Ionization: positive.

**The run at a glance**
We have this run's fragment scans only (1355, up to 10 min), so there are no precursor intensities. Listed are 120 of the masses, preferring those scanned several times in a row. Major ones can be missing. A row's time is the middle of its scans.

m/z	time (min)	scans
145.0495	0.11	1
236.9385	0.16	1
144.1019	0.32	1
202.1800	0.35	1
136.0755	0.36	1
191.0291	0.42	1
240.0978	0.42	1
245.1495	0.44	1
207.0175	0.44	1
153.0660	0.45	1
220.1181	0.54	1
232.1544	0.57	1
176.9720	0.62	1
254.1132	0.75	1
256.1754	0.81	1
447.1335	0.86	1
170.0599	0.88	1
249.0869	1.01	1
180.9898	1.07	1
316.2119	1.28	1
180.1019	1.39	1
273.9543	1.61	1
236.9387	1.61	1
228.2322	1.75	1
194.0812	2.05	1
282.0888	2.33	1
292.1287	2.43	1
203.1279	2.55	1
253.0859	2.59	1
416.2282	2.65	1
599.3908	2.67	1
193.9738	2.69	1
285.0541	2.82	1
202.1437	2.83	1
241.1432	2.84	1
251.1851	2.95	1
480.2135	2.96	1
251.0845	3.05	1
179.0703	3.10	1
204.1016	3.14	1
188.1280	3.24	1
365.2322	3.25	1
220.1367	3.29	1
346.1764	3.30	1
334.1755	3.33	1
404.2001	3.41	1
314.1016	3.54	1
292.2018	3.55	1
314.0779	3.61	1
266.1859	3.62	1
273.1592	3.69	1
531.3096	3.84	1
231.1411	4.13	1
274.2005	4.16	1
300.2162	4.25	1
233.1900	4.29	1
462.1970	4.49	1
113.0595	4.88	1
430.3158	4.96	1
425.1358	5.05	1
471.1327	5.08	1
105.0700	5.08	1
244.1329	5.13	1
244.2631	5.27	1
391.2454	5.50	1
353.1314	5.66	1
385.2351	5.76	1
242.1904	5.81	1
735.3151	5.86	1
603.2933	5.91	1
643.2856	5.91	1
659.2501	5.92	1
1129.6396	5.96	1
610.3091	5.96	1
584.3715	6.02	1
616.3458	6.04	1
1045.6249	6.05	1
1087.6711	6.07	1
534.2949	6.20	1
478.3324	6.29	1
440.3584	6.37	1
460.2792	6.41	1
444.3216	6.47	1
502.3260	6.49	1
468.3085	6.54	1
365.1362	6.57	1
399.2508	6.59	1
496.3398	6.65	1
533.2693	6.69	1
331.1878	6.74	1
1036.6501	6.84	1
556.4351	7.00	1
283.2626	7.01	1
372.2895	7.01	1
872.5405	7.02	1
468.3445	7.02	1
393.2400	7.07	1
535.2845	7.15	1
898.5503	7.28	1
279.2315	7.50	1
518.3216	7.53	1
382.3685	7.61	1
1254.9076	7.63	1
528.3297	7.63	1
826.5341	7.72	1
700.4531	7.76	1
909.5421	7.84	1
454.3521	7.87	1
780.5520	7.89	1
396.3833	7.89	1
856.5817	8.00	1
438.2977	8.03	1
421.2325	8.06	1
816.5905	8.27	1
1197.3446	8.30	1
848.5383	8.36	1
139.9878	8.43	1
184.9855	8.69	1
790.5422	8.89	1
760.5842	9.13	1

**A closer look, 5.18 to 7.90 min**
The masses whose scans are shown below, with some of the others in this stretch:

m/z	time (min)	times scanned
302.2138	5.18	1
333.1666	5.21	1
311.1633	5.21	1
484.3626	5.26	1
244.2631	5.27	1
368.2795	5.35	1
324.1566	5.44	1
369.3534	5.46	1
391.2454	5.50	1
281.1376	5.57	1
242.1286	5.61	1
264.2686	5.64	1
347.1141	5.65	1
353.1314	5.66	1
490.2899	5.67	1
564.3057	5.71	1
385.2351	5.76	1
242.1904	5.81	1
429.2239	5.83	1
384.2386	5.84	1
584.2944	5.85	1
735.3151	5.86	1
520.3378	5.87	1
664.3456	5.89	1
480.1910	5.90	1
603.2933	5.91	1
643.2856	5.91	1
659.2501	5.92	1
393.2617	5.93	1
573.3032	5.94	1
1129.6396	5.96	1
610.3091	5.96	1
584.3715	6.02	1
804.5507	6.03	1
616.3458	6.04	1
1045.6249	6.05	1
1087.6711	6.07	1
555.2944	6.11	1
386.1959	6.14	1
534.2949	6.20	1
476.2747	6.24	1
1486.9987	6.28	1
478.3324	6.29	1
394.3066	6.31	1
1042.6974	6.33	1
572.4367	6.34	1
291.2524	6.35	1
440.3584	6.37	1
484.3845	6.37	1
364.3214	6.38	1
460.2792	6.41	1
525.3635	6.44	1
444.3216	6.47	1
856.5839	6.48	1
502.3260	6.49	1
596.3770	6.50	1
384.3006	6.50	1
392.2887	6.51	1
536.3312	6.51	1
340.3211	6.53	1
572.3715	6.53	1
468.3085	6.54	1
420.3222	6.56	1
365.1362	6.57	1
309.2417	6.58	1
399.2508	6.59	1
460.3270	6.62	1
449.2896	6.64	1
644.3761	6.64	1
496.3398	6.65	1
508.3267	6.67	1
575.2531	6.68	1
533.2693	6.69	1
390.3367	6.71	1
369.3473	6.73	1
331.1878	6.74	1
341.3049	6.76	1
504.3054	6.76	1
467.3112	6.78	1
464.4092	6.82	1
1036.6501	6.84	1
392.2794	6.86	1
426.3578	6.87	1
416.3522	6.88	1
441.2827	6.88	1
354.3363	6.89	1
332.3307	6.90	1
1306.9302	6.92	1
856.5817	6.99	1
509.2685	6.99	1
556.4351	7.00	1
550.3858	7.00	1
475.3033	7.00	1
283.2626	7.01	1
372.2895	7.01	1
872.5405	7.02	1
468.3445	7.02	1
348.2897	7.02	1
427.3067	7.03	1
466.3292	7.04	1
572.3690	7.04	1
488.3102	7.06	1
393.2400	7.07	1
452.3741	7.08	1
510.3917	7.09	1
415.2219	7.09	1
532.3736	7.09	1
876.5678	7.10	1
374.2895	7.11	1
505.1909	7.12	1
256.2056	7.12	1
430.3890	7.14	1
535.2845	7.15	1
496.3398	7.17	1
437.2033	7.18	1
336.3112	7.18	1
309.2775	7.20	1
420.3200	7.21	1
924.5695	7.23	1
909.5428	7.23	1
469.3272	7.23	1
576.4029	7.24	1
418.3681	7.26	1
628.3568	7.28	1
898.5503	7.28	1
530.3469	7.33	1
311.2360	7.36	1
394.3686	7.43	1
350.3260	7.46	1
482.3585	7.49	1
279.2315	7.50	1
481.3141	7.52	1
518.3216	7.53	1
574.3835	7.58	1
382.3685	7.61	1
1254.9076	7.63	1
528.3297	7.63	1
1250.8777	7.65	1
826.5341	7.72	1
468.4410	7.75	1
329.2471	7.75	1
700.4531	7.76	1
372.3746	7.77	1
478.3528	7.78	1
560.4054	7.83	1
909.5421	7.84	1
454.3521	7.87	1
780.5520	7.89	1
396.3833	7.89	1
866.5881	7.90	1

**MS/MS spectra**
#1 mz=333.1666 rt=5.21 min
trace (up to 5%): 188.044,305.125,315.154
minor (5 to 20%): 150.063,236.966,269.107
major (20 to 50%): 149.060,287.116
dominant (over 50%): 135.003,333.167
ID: Ion formula probably C17H26NaO5+. Another ion of the same compound would help confirm this.

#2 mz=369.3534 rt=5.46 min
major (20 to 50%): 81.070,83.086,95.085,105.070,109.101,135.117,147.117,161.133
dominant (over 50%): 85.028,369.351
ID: Ion formula C27H45+; adduct and structure open. (p = 0.92). Class: Steroids and steroid derivatives.
Annotated peaks:
  369.351 = precursor
  161.133 = C12H17+
  147.117 = C11H15+
  135.117 = C10H15+
  109.101 = C8H13+
  105.070 = C8H9+
  95.085 = C7H11+
  83.086 = C6H11+
  81.070 = C6H9+

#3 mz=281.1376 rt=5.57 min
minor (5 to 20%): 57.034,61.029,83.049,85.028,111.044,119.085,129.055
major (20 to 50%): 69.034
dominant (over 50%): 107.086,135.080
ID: Ion formula C15H21O5+; adduct and structure open. (p = 1.00).
Annotated peaks:
  135.080 = C9H11O+
  129.055 = C6H9O3+
  119.085 = C9H11+
  111.044 = C6H7O2+
  107.086 = C8H11+
  85.028 = C4H5O2+
  83.049 = C5H7O+
  69.034 = C4H5O+
  61.029 = C2H5O2+
  57.034 = C3H5O+
Structure candidates for C15H22O6 [M+H-H2O]+, most likely first:
  Cc1ccc(C2OC(CO)C(O)C(C(O)CO)O2)cc1C (0.27)
  Cc1ccc(C2OCC(O)C(C(O)C(O)CO)O2)cc1C (0.09)
  Cc1ccc(C2OCC(O)C(C(O)C(O)CO)O2)c(C)c1 (0.07)
  something else (0.57)

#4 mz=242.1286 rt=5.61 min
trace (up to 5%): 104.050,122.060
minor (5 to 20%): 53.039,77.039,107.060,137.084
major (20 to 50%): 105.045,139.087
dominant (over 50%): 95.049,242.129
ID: Likely formula C14H15N3O ([M+H]+, ion C14H16N3O+). (p = 0.99). Class: Benzene and substituted derivatives.
Annotated peaks:
  242.129 = precursor
  139.087 = C7H11N2O+
  137.084 = C8H11NO+•
  122.060 = C7H8NO+
  107.060 = C6H7N2+
  105.045 = C6H5N2+
  104.050 = C7H6N+
  95.049 = C6H7O+
  77.039 = C6H5+
  53.039 = C4H5+
Structure candidates for C14H15N3O [M+H]+, most likely first:
  2-methoxy-5-methyl-4-phenyldiazenylaniline, COc1cc(N=Nc2ccccc2)c(C)cc1N (0.46)
  5-methoxy-2-methyl-4-phenyldiazenylaniline, COc1cc(N)c(C)cc1N=Nc1ccccc1 (0.09)
  5-methoxy-2-methyl-3-phenyldiazenylaniline, COc1cc(N)c(C)c(N=Nc2ccccc2)c1 (0.04)
  something else (0.41)

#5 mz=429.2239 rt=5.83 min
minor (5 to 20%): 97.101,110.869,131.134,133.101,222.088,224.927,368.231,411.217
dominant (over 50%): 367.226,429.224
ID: Ion formula probably C23H34NaO6+. (p = 0.71).
Annotated peaks:
  429.224 = precursor
  367.226 = C22H32NaO3+
  133.101 = C10H13+
  97.101 = C7H13+

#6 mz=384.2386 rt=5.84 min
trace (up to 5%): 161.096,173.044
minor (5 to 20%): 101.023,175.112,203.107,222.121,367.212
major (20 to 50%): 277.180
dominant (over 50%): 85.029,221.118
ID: Ion formula probably C20H34NO6+. (p = 0.72).
Annotated peaks:
  367.212 = C20H31O6+
  277.180 = C17H25O3+
  221.118 = C13H17O3+
  203.107 = C13H15O2+
  175.112 = C12H15O+
  173.044 = C7H9O5+
  161.096 = C11H13O+
  101.023 = C4H5O3+
  85.029 = C4H5O2+

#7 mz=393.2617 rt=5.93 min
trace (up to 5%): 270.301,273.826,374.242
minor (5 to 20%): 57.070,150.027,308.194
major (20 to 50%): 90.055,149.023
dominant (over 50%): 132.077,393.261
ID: Small ions: 90.055 C3H8NO2+, 57.070 C4H9+. No formula scored well. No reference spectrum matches.

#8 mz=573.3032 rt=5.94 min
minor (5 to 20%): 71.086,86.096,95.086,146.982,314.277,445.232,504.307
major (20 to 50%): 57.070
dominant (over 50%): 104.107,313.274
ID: Small ions: 104.107 C5H14NO+, 95.086 C7H11+, 86.096 C5H12N+, 71.086 C5H11+, 57.070 C4H9+. No formula scored well. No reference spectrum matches.

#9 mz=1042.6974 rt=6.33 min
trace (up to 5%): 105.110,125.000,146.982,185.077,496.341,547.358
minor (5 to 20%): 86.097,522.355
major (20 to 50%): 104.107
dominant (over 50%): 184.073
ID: Small ions: 104.107 C5H14NO+, 86.097 C5H12N+. No formula scored well. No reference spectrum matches.

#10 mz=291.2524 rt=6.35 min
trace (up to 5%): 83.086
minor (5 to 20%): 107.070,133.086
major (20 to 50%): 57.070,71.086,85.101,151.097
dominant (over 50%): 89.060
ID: Ion formula C16H35O4+; adduct and structure open. (p = 1.00). Class: Organooxygen compounds.
Annotated peaks:
  151.097 = C6H15O4+
  107.070 = C4H11O3+
  85.101 = C6H13+
  71.086 = C5H11+
  57.070 = C4H9+

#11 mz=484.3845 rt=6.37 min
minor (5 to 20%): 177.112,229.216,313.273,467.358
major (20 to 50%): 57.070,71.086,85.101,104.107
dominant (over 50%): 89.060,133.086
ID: Ion formula C24H54NO8+; adduct and structure open. (p = 1.00). Class: Organooxygen compounds.
Annotated peaks:
  467.358 = C24H51O8+
  229.216 = C14H29O2+
  177.112 = C8H17O4+
  133.086 = C6H13O3+
  89.060 = C4H9O2+
  85.101 = C6H13+
  71.086 = C5H11+
  57.070 = C4H9+

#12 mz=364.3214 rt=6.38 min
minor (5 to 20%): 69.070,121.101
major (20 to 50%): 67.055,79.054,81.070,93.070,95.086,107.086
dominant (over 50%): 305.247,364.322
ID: Likely formula C23H42NO2 ([M]+, ion C23H42NO2+). (p = 0.85). Class: Organonitrogen compounds.
Annotated peaks:
  364.322 = precursor
  305.247 = C20H33O2+
  121.101 = C9H13+
  107.086 = C8H11+
  95.086 = C7H11+
  93.070 = C7H9+
  81.070 = C6H9+
  79.054 = C6H7+
  69.070 = C5H9+
  67.055 = C5H7+

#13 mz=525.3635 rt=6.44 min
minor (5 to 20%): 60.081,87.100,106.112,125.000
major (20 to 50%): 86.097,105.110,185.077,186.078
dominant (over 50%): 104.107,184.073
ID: Small ions: 104.107 C5H14NO+, 86.097 C5H12N+, 60.081 C3H10N+. No formula scored well. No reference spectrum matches.

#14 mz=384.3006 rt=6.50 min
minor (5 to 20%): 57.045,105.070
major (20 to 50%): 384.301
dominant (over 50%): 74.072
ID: Ranked ion formulas (unconfirmed): C24H38N3O+, score 0.88. If right, neutral C24H37N3O, [M+H]+. If C24H38N3O+: fragments: 105.070 C8H9+, 57.045 C2H5N2+. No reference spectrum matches.

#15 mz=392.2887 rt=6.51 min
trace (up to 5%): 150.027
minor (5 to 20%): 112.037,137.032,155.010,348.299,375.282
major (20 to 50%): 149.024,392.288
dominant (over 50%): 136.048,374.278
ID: Likely formula C20H39N3O3 ([M+Na]+, ion C20H39N3NaO3+). (p = 0.96).
Annotated peaks:
  392.288 = precursor
  374.278 = C20H37N3NaO2+
  348.299 = C19H39N3NaO+
  149.024 = C8H5O3+
  137.032 = C4H6N2NaO2+
  136.048 = C4H7N3NaO+
  112.037 = C3H7NNaO2+

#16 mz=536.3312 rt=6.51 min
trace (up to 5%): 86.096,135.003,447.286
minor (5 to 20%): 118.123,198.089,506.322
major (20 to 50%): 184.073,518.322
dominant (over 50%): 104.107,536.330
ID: Neutral losses: H2O to 518.322, CH2O to 506.322. Small ions: 118.123 C6H16NO+, 104.107 C5H14NO+, 86.096 C5H12N+. Ranked ion formulas (unconfirmed): C28H46N3O7+, score 0.13. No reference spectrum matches.

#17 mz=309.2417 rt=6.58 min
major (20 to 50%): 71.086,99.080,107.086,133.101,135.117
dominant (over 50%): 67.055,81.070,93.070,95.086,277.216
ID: Tentatively the lipid FA 18:3;O methyl ester (C19H32O3, [M+H]+). (p = 0.64).
Annotated peaks:
  277.216 = C18H29O2+
  135.117 = C10H15+
  133.101 = C10H13+
  107.086 = C8H11+
  99.080 = C6H11O+
  95.086 = C7H11+
  93.070 = C7H9+
  81.070 = C6H9+
  71.086 = C5H11+
  67.055 = C5H7+

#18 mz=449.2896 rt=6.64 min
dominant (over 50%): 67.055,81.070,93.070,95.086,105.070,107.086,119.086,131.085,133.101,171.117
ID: Ion formula C26H41O6+; adduct and structure open. (p = 0.99).
Annotated peaks:
  171.117 = C13H15+
  133.101 = C10H13+
  131.085 = C10H11+
  119.086 = C9H11+
  107.086 = C8H11+
  105.070 = C8H9+
  95.086 = C7H11+
  93.070 = C7H9+
  81.070 = C6H9+
  67.055 = C5H7+

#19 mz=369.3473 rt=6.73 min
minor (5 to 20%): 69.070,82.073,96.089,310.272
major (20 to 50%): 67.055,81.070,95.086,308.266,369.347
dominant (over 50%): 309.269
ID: Small ions: 95.086 C7H11+, 81.070 C6H9+, 69.070 C5H9+, 67.055 C5H7+. No formula scored well. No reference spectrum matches.

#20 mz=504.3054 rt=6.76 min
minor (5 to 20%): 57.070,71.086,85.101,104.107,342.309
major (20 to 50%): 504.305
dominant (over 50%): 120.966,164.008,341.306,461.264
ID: Ion formula C23H48NNaO7P+; adduct and structure open. (p = 1.00). Class: Glycerophospholipids.
Annotated peaks:
  504.305 = precursor
  461.264 = C21H43NaO7P+
  341.306 = C21H41O3+
  164.008 = C2H8NNaO4P+
  104.107 = C5H14NO+
  85.101 = C6H13+
  71.086 = C5H11+
  57.070 = C4H9+

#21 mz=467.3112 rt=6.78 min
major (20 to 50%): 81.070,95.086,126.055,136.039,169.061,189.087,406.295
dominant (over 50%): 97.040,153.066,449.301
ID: Ion formula probably C25H43N2O6+. (p = 0.82).
Annotated peaks:
  449.301 = C25H41N2O5+
  406.295 = C24H40NO4+
  189.087 = C7H13N2O4+
  169.061 = C7H9N2O3+
  153.066 = C7H9N2O2+
  136.039 = C7H6NO2+
  126.055 = C6H8NO2+
  97.040 = C4H5N2O+
  95.086 = C7H11+
  81.070 = C6H9+

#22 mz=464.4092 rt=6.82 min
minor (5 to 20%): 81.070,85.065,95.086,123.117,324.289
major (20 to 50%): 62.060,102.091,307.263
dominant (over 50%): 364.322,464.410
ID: Likely formula C29H53NO3 ([M+H]+, ion C29H54NO3+). (p = 0.82). Class: Fatty Acyls.
Annotated peaks:
  464.410 = precursor
  364.322 = C23H42NO2+
  324.289 = C20H38NO2+
  307.263 = C20H35O2+
  123.117 = C9H15+
  102.091 = C5H12NO+
  95.086 = C7H11+
  85.065 = C5H9O+
  81.070 = C6H9+
  62.060 = C2H8NO+
Structure candidates for C29H53NO3 [M+H]+, most likely first:
  CCCCCC=CCC=CCCCCCCCC(=O)OCCN1C(C)(C)CC(O)CC1(C)C (in silico) (0.20)
  something else (0.80)

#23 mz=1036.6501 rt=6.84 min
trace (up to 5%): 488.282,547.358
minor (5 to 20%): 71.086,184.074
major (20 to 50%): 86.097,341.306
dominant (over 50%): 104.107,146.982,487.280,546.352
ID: Small ions: 104.107 C5H14NO+, 86.097 C5H12N+, 71.086 C5H11+. No formula scored well. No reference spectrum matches.

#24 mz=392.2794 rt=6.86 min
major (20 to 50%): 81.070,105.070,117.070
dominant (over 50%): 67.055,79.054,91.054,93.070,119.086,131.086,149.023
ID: Ion formula C23H38NO4+; adduct and structure open. (p = 0.98).
Annotated peaks:
  149.023 = C8H5O3+
  131.086 = C10H11+
  119.086 = C9H11+
  117.070 = C9H9+
  105.070 = C8H9+
  93.070 = C7H9+
  91.054 = C7H7+
  81.070 = C6H9+
  79.054 = C6H7+
  67.055 = C5H7+

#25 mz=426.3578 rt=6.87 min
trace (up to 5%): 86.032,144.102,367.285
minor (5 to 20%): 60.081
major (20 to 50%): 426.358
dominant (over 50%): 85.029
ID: Ion formula C25H48NO4+; adduct and structure open. (p = 1.00). Class: Fatty Acyls.
Annotated peaks:
  426.358 = precursor
  85.029 = C4H5O2+
  60.081 = C3H10N+

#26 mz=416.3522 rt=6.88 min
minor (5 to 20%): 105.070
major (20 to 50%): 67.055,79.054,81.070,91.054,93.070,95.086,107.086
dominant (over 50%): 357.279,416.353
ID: Likely formula C27H46NO2 ([M]+, ion C27H46NO2+). (p = 0.87).
Annotated peaks:
  416.353 = precursor
  357.279 = C24H37O2+
  107.086 = C8H11+
  105.070 = C8H9+
  95.086 = C7H11+
  93.070 = C7H9+
  91.054 = C7H7+
  81.070 = C6H9+
  79.054 = C6H7+
  67.055 = C5H7+

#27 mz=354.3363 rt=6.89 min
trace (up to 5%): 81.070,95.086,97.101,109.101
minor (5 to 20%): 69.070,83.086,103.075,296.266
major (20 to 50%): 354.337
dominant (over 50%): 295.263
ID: Likely formula C22H44NO2 ([M]+, ion C22H44NO2+). (p = 0.94).
Annotated peaks:
  354.337 = precursor
  295.263 = C19H35O2+
  109.101 = C8H13+
  103.075 = C5H11O2+
  97.101 = C7H13+
  95.086 = C7H11+
  83.086 = C6H11+
  69.070 = C5H9+

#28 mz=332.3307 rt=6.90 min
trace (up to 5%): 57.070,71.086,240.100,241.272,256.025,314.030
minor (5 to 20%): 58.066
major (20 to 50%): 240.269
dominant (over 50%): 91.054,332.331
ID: [M]+ of C23H42N: Benzyl-dimethyl-tetradecylammonium, CCCCCCCCCCCCCC[N+](C)(C)Cc1ccccc1, or an isomer much like it. (p = 0.95). Class: Benzene and substituted derivatives.
Annotated peaks:
  332.331 = precursor
  240.269 = C16H34N+
  91.054 = C7H7+
  71.086 = C5H11+
  58.066 = C3H8N+
  57.070 = C4H9+

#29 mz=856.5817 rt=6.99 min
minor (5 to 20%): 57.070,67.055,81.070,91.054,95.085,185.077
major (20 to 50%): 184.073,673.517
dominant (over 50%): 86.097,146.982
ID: Lipid PC 40:6 (C48H84NO8P, [M+Na]+); chains and positions are not fixed. (p = 0.91).
Annotated peaks:
  146.982 = C2H5NaO4P+
  95.085 = C7H11+
  91.054 = C7H7+
  86.097 = C5H12N+
  81.070 = C6H9+
  67.055 = C5H7+
  57.070 = C4H9+

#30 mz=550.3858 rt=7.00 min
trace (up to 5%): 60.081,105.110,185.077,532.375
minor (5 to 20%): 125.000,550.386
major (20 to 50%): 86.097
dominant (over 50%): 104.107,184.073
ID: lysophosphatidylcholine; LPC 20:1; C28H56NO7P; [M+H]+.
Annotated peaks:
  550.386 = precursor
  532.375 = C28H55NO6P+
  184.073 = C5H15NO4P+
  125.000 = C2H6O4P+
  104.107 = C5H14NO+
  86.097 = C5H12N+
  60.081 = C3H10N+

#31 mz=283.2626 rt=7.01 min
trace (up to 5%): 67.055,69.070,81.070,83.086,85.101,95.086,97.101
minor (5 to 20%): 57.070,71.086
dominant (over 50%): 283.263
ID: Ion formula C18H35O2+; adduct and structure open. (p = 1.00).
Annotated peaks:
  283.263 = precursor
  97.101 = C7H13+
  95.086 = C7H11+
  85.101 = C6H13+
  83.086 = C6H11+
  81.070 = C6H9+
  71.086 = C5H11+
  69.070 = C5H9+
  67.055 = C5H7+
  57.070 = C4H9+

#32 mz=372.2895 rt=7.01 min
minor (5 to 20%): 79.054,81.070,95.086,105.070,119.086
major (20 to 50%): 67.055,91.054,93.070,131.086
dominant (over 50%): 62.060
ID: [M+H]+ of NAE 22:6, C24H37NO2 (rule-based lipid annotation).
Annotated peaks:
  131.086 = C10H11+
  119.086 = C9H11+
  105.070 = C8H9+
  95.086 = C7H11+
  93.070 = C7H9+
  91.054 = C7H7+
  81.070 = C6H9+
  79.054 = C6H7+
  67.055 = C5H7+
  62.060 = C2H8NO+

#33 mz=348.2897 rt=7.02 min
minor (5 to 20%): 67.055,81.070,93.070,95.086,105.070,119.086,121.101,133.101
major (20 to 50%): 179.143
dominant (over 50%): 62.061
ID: NAE 20:4, C22H37NO2, [M+H]+; N-acylethanolamine by its class-specific fragments.
Annotated peaks:
  179.143 = C12H19O+
  133.101 = C10H13+
  121.101 = C9H13+
  119.086 = C9H11+
  105.070 = C8H9+
  95.086 = C7H11+
  93.070 = C7H9+
  81.070 = C6H9+
  67.055 = C5H7+
  62.061 = C2H8NO+

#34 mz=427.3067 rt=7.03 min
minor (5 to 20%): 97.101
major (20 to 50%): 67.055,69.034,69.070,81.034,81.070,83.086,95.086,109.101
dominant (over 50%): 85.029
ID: Ion formula C24H43O6+; adduct and structure open. (p = 0.98).
Annotated peaks:
  109.101 = C8H13+
  97.101 = C7H13+
  95.086 = C7H11+
  85.029 = C4H5O2+
  83.086 = C6H11+
  81.070 = C6H9+
  81.034 = C5H5O+
  69.070 = C5H9+
  69.034 = C4H5O+
  67.055 = C5H7+

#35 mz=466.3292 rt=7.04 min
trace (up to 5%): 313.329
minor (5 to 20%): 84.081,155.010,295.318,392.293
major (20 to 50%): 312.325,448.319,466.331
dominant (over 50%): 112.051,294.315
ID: Likely formula C23H48NO6P ([M+H]+, ion C23H49NO6P+). (p = 0.92). Class: Glycerophospholipids.
Annotated peaks:
  466.331 = precursor
  448.319 = C23H47NO5P+
  392.293 = C20H43NO4P+
  312.325 = C20H42NO+
  294.315 = C20H40N+
  155.010 = C3H8O5P+
  84.081 = C5H10N+
Structure candidates for C23H48NO6P [M+H]+, most likely first:
  CCCCCCCCC=CCCCCCCCCNCCOP(=O)(O)OCC(O)CO (in silico) (0.15)
  something else (0.85)

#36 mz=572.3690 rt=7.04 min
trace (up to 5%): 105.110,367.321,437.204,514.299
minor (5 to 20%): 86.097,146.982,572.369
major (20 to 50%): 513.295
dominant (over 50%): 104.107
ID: Comes out with scan 30, and the two masses fit one molecule, C28H56NO7P, as [M+H]+ there and [M+Na]+ here. So this ion is probably C28H56NNaO7P+.
Annotated peaks:
  572.369 = precursor
  513.295 = C25H47NaO7P+
  367.321 = C23H43O3+
  146.982 = C2H5NaO4P+
  104.107 = C5H14NO+
  86.097 = C5H12N+

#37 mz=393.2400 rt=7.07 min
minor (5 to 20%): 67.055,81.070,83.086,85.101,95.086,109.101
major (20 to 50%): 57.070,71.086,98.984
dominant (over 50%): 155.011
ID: Ion formula C19H38O6P+; adduct and structure open. (p = 1.00). Class: Glycerophospholipids.
Annotated peaks:
  155.011 = C3H8O5P+
  109.101 = C8H13+
  98.984 = H4O4P+
  95.086 = C7H11+
  85.101 = C6H13+
  83.086 = C6H11+
  81.070 = C6H9+
  71.086 = C5H11+
  67.055 = C5H7+
  57.070 = C4H9+

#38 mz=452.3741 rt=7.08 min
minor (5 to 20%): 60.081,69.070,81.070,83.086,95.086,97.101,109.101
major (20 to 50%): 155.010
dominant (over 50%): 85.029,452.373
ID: Ion formula C27H50NO4+; adduct and structure open. (p = 1.00). Class: Fatty Acyls.
Annotated peaks:
  452.373 = precursor
  109.101 = C8H13+
  97.101 = C7H13+
  95.086 = C7H11+
  85.029 = C4H5O2+
  83.086 = C6H11+
  81.070 = C6H9+
  69.070 = C5H9+
  60.081 = C3H10N+

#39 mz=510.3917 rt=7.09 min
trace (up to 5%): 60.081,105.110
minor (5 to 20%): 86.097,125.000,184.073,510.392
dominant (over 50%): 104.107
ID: C26H56NO6P, seen as [M+H]+: LPC O-18:0. Branching and the place of the chain on the backbone are not determined. Class: ether lysophosphatidylcholine.
Annotated peaks:
  510.392 = precursor
  184.073 = C5H15NO4P+
  125.000 = C2H6O4P+
  104.107 = C5H14NO+
  86.097 = C5H12N+
  60.081 = C3H10N+

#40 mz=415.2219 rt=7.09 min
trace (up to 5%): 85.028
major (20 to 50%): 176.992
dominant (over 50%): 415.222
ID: [M+Na]+ of C19H37O6P; probably CPA(16:0/0:0), CCCCCCCCCCCCCCCC(=O)OCC1COP(=O)(O)O1 or a near isomer. (p = 0.71). Class: Glycerophospholipids. A better scan would help confirm this.
Annotated peaks:
  415.222 = precursor
  176.992 = C3H7NaO5P+
  85.028 = C4H5O2+

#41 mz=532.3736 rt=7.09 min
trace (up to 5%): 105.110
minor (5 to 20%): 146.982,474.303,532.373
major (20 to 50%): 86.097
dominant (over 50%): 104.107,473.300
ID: Elutes with scan 39, and the two masses fit one molecule, C26H56NO6P, as [M+H]+ there and [M+Na]+ here. C26H56NO6P, seen as [M+Na]+: LPC O-18:0. (ether lysophosphatidylcholine).
Annotated peaks:
  532.373 = precursor
  473.300 = C23H47NaO6P+
  146.982 = C2H5NaO4P+
  104.107 = C5H14NO+
  86.097 = C5H12N+

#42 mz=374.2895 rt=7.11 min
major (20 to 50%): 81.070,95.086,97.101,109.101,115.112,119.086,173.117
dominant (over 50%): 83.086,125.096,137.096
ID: Likely formula C20H36O5 ([M+NH4]+, ion C20H40NO5+). (p = 0.80).
Annotated peaks:
  173.117 = C9H17O3+
  137.096 = C9H13O+
  125.096 = C8H13O+
  119.086 = C9H11+
  115.112 = C7H15O+
  109.101 = C8H13+
  97.101 = C7H13+
  95.086 = C7H11+
  83.086 = C6H11+
  81.070 = C6H9+

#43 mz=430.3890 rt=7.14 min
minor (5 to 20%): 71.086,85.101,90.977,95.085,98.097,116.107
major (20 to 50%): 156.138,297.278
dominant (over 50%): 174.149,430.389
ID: Likely formula C25H51NO4 ([M+H]+, ion C25H52NO4+). (p = 0.96). Class: Fatty Acyls.
Annotated peaks:
  430.389 = precursor
  297.278 = C19H37O2+
  174.149 = C9H20NO2+
  156.138 = C9H18NO+
  116.107 = C6H14NO+
  98.097 = C6H12N+
  95.085 = C7H11+
  85.101 = C6H13+
  71.086 = C5H11+
Structure candidates for C25H51NO4 [M+H]+, most likely first:
  CCCCCCCCCCCCCCCC(=O)OC(C)CN(CC(C)O)CC(C)O (in silico) (0.19)
  something else (0.81)

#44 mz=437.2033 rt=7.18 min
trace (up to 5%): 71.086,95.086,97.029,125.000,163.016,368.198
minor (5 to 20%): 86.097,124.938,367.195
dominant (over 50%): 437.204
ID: Small ions: 97.029 C5H5O2+, 95.086 C7H11+, 86.097 C5H12N+, 71.086 C5H11+. No formula scored well. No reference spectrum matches.

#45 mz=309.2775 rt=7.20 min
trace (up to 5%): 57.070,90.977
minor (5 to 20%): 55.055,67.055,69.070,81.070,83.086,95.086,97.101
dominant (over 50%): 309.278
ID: Ion formula C20H37O2+; adduct and structure open. (p = 1.00).
Annotated peaks:
  309.278 = precursor
  97.101 = C7H13+
  95.086 = C7H11+
  83.086 = C6H11+
  81.070 = C6H9+
  69.070 = C5H9+
  67.055 = C5H7+
  57.070 = C4H9+
  55.055 = C4H7+

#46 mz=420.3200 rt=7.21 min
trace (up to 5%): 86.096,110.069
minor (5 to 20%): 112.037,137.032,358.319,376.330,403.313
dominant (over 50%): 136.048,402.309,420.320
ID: Likely formula C22H43N3O3 ([M+Na]+, ion C22H43N3NaO3+). (p = 0.91). Class: Carboxylic acids and derivatives. Another ion of the same compound would help confirm this.
Annotated peaks:
  420.320 = precursor
  402.309 = C22H41N3NaO2+
  376.330 = C21H43N3NaO+
  358.319 = C21H41N3Na+
  137.032 = C4H6N2NaO2+
  136.048 = C4H7N3NaO+
  112.037 = C3H7NNaO2+
  110.069 = C3H9N3Na+

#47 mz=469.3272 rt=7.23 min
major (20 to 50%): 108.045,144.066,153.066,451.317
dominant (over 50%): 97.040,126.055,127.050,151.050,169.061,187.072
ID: Ion formula C25H45N2O6+; adduct and structure open. (p = 0.94).
Annotated peaks:
  451.317 = C25H43N2O5+
  187.072 = C7H11N2O4+
  169.061 = C7H9N2O3+
  153.066 = C7H9N2O2+
  151.050 = C7H7N2O2+
  144.066 = C6H10NO3+
  127.050 = C5H7N2O2+
  126.055 = C6H8NO2+
  108.045 = C6H6NO+
  97.040 = C4H5N2O+
Structure candidates for C25H44N2O6 [M+H]+, most likely first:
  CCCCCCCCC=CCCCCCCCC(=O)OCC1OC2NC(=O)NC2C(O)C1O (in silico) (0.11)
  something else (0.89)

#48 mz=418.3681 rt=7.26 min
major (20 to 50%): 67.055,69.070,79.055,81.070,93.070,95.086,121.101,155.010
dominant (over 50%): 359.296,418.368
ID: Likely formula C27H48NO2 ([M]+, ion C27H48NO2+). (p = 0.88). Class: Organonitrogen compounds.
Annotated peaks:
  418.368 = precursor
  359.296 = C24H39O2+
  121.101 = C9H13+
  95.086 = C7H11+
  93.070 = C7H9+
  81.070 = C6H9+
  79.055 = C6H7+
  69.070 = C5H9+
  67.055 = C5H7+

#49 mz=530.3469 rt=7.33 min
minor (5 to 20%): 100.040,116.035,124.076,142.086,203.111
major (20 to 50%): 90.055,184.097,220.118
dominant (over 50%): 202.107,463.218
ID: Small ions: 142.086 C7H12NO2+, 124.076 C7H10NO+, 116.035 C4H6NO3+, 100.040 C4H6NO2+, 90.055 C3H8NO2+. No formula scored well. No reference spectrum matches.

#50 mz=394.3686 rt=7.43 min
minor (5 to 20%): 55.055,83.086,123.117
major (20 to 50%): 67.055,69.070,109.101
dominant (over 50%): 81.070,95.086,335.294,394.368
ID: Likely formula C25H48NO2 ([M]+, ion C25H48NO2+). (p = 0.92).
Annotated peaks:
  394.368 = precursor
  335.294 = C22H39O2+
  123.117 = C9H15+
  109.101 = C8H13+
  95.086 = C7H11+
  83.086 = C6H11+
  81.070 = C6H9+
  69.070 = C5H9+
  67.055 = C5H7+
  55.055 = C4H7+

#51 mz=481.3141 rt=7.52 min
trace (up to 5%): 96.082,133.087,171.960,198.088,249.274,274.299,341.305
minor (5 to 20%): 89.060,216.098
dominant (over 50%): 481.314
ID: Small ions: 133.087 C6H13O3+, 89.060 C4H9O2+. No formula scored well. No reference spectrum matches.

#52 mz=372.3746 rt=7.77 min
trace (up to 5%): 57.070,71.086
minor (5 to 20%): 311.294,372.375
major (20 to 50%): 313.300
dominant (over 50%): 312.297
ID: Ion formula probably C23H48NO2+. The selected precursor is its M+2 isotope peak.

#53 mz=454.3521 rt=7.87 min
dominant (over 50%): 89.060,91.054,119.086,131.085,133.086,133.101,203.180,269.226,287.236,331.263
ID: Likely formula C26H44O5 ([M+NH4]+, ion C26H48NO5+). (p = 0.97).
Annotated peaks:
  203.180 = C15H23+
  133.101 = C10H13+
  131.085 = C10H11+
  119.086 = C9H11+
  91.054 = C7H7+
Structure candidates for C26H44O5 [M+NH4]+, most likely first:
  CCCCCC=CCC=CCC=CCC=CCCCC(=O)OCCOCCOCCO (in silico) (0.16)
  something else (0.84)

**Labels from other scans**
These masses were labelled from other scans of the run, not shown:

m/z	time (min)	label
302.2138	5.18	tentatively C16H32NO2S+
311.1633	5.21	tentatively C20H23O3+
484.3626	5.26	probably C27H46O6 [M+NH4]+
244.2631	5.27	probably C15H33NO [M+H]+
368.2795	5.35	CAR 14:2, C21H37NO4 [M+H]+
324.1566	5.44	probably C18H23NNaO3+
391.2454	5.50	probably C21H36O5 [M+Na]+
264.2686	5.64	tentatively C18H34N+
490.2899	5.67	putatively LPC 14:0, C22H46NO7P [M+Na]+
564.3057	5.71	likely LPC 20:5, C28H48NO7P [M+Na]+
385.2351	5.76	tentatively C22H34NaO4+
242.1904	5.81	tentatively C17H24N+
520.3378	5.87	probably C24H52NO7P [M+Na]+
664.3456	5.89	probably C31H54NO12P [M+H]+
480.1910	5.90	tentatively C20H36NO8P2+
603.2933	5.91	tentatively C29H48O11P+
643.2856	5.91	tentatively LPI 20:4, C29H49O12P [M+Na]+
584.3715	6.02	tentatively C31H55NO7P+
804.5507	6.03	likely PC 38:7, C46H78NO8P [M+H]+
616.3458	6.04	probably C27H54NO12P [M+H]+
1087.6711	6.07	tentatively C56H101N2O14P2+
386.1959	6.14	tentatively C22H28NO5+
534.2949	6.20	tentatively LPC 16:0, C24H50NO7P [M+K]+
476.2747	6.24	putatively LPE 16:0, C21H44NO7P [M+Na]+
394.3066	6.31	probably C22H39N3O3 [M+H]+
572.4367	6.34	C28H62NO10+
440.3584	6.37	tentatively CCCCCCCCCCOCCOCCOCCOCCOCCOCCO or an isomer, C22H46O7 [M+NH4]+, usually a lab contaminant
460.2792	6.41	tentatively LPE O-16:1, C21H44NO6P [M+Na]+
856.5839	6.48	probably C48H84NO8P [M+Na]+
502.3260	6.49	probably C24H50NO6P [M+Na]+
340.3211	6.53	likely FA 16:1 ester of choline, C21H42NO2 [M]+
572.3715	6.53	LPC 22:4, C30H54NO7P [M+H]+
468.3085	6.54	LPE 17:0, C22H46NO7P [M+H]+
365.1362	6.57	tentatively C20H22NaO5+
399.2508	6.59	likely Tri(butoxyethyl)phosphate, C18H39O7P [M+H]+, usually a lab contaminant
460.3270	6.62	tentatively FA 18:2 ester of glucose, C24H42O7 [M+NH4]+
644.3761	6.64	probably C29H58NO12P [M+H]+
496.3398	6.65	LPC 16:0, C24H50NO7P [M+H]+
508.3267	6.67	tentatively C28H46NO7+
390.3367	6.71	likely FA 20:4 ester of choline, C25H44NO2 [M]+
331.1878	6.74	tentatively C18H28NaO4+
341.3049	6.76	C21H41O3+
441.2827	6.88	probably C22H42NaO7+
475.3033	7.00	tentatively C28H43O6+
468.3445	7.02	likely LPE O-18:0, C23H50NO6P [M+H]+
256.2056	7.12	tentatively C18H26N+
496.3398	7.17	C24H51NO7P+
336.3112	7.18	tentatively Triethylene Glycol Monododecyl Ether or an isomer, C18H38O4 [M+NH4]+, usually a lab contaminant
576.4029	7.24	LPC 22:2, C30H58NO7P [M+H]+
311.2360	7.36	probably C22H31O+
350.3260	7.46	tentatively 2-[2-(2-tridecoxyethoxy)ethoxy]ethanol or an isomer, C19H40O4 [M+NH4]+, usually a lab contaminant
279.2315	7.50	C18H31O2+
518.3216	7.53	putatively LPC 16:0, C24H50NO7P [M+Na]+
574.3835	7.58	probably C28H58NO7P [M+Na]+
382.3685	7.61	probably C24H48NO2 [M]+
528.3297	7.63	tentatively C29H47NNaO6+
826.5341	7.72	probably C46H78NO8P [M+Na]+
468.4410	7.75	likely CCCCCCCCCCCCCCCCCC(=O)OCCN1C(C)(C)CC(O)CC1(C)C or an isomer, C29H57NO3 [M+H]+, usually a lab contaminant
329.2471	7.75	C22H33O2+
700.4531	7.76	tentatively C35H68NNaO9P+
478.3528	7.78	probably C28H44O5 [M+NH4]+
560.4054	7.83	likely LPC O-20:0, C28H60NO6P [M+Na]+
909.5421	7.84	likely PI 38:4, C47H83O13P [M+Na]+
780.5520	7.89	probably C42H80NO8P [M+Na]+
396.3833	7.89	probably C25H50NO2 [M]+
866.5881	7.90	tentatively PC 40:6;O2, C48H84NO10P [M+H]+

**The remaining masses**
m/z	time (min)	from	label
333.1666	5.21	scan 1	tentatively C17H26NaO5+
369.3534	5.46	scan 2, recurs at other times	C27H45+ (perhaps background, or a peak's tail)
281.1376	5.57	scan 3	C15H21O5+
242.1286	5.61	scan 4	probably C14H15N3O [M+H]+
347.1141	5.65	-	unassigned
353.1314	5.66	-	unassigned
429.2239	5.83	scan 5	tentatively C23H34NaO6+
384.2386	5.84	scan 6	tentatively C20H34NO6+
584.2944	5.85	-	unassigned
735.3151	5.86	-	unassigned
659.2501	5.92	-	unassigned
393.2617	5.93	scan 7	unassigned
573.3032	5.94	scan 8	unassigned
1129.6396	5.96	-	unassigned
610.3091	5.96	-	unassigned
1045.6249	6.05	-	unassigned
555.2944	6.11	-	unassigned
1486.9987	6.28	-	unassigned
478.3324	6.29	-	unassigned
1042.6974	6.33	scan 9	unassigned
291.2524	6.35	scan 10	C16H35O4+
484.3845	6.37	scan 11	C24H54NO8+, in a PEG-type series, so probably a contaminant
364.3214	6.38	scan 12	probably C23H42NO2 [M]+
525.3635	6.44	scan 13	unassigned
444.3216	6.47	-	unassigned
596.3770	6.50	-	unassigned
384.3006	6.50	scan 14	unassigned
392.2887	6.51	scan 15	probably C20H39N3O3 [M+Na]+
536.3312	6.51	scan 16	unassigned
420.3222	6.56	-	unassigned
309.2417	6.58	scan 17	tentatively FA 18:3;O methyl ester, C19H32O3 [M+H]+
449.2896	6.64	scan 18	C26H41O6+
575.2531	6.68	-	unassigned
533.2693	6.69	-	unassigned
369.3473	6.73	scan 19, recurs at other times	unassigned (perhaps background, or a peak's tail)
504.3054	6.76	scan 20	C23H48NNaO7P+
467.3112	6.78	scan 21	tentatively C25H43N2O6+
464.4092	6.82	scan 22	probably C29H53NO3 [M+H]+
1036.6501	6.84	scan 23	unassigned
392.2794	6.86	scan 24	C23H38NO4+
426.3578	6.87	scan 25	C25H48NO4+
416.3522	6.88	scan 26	probably C27H46NO2 [M]+
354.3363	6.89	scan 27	probably C22H44NO2 [M]+
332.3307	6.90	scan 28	Benzyl-dimethyl-tetradecylammonium or an isomer, C23H42N [M]+, usually a lab contaminant
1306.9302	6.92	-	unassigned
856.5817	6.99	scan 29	PC 40:6, C48H84NO8P [M+Na]+
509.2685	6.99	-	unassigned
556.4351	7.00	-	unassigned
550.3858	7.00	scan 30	LPC 20:1, C28H56NO7P [M+H]+
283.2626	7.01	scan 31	C18H35O2+
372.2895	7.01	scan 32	NAE 22:6, C24H37NO2 [M+H]+
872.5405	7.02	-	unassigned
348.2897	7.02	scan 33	NAE 20:4, C22H37NO2 [M+H]+
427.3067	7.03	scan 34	C24H43O6+
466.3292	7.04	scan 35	probably C23H48NO6P [M+H]+
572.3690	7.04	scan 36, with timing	probably [M+Na]+ of the molecule that gives 550.3858 (LPC 20:1)
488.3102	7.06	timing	probably [M+Na]+ of the molecule that gives 466.3292 (C23H48NO6P)
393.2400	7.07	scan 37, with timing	probably [M+H]+ of the molecule that gives 415.2219 (likely CPA(16:0/0:0) or an isomer)
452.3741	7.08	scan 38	C27H50NO4+
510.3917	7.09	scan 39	putatively LPC O-18:0, C26H56NO6P [M+H]+
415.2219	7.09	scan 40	likely CPA(16:0/0:0) or an isomer, C19H37O6P [M+Na]+
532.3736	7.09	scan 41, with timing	probably [M+Na]+ of the molecule that gives 510.3917 (putatively LPC O-18:0)
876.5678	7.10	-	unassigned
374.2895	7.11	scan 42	probably C20H36O5 [M+NH4]+
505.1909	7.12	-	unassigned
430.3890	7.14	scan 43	probably C25H51NO4 [M+H]+
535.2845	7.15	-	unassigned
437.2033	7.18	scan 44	unassigned
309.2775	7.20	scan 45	C20H37O2+
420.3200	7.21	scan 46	probably C22H43N3O3 [M+Na]+
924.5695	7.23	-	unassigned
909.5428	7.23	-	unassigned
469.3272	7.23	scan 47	C25H45N2O6+
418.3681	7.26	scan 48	probably C27H48NO2 [M]+
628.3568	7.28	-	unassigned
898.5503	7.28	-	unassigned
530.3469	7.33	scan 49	unassigned
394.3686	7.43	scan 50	probably C25H48NO2 [M]+
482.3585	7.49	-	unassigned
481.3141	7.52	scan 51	unassigned
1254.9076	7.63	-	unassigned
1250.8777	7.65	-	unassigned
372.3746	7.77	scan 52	perhaps an isotope peak of C23H48NO2+
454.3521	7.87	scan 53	probably C26H44O5 [M+NH4]+

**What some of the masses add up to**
- At 7.00 min, 2 masses probably come from one molecule, LPC 20:1 (C28H56NO7P): 550.3858 [M+H]+ and 572.3690 [M+Na]+.
- At 7.04 min, 2 masses probably come from one molecule, C23H48NO6P: 466.3292 [M+H]+ and 488.3102 [M+Na]+.
- At 7.09 min, 2 masses probably come from one molecule, putatively LPC O-18:0 (C26H56NO6P): 510.3917 [M+H]+ and 532.3736 [M+Na]+.
- At 7.09 min, 2 masses probably come from one molecule, likely CPA(16:0/0:0) or an isomer (C19H37O6P): 415.2219 [M+Na]+ and 393.2400 [M+H]+.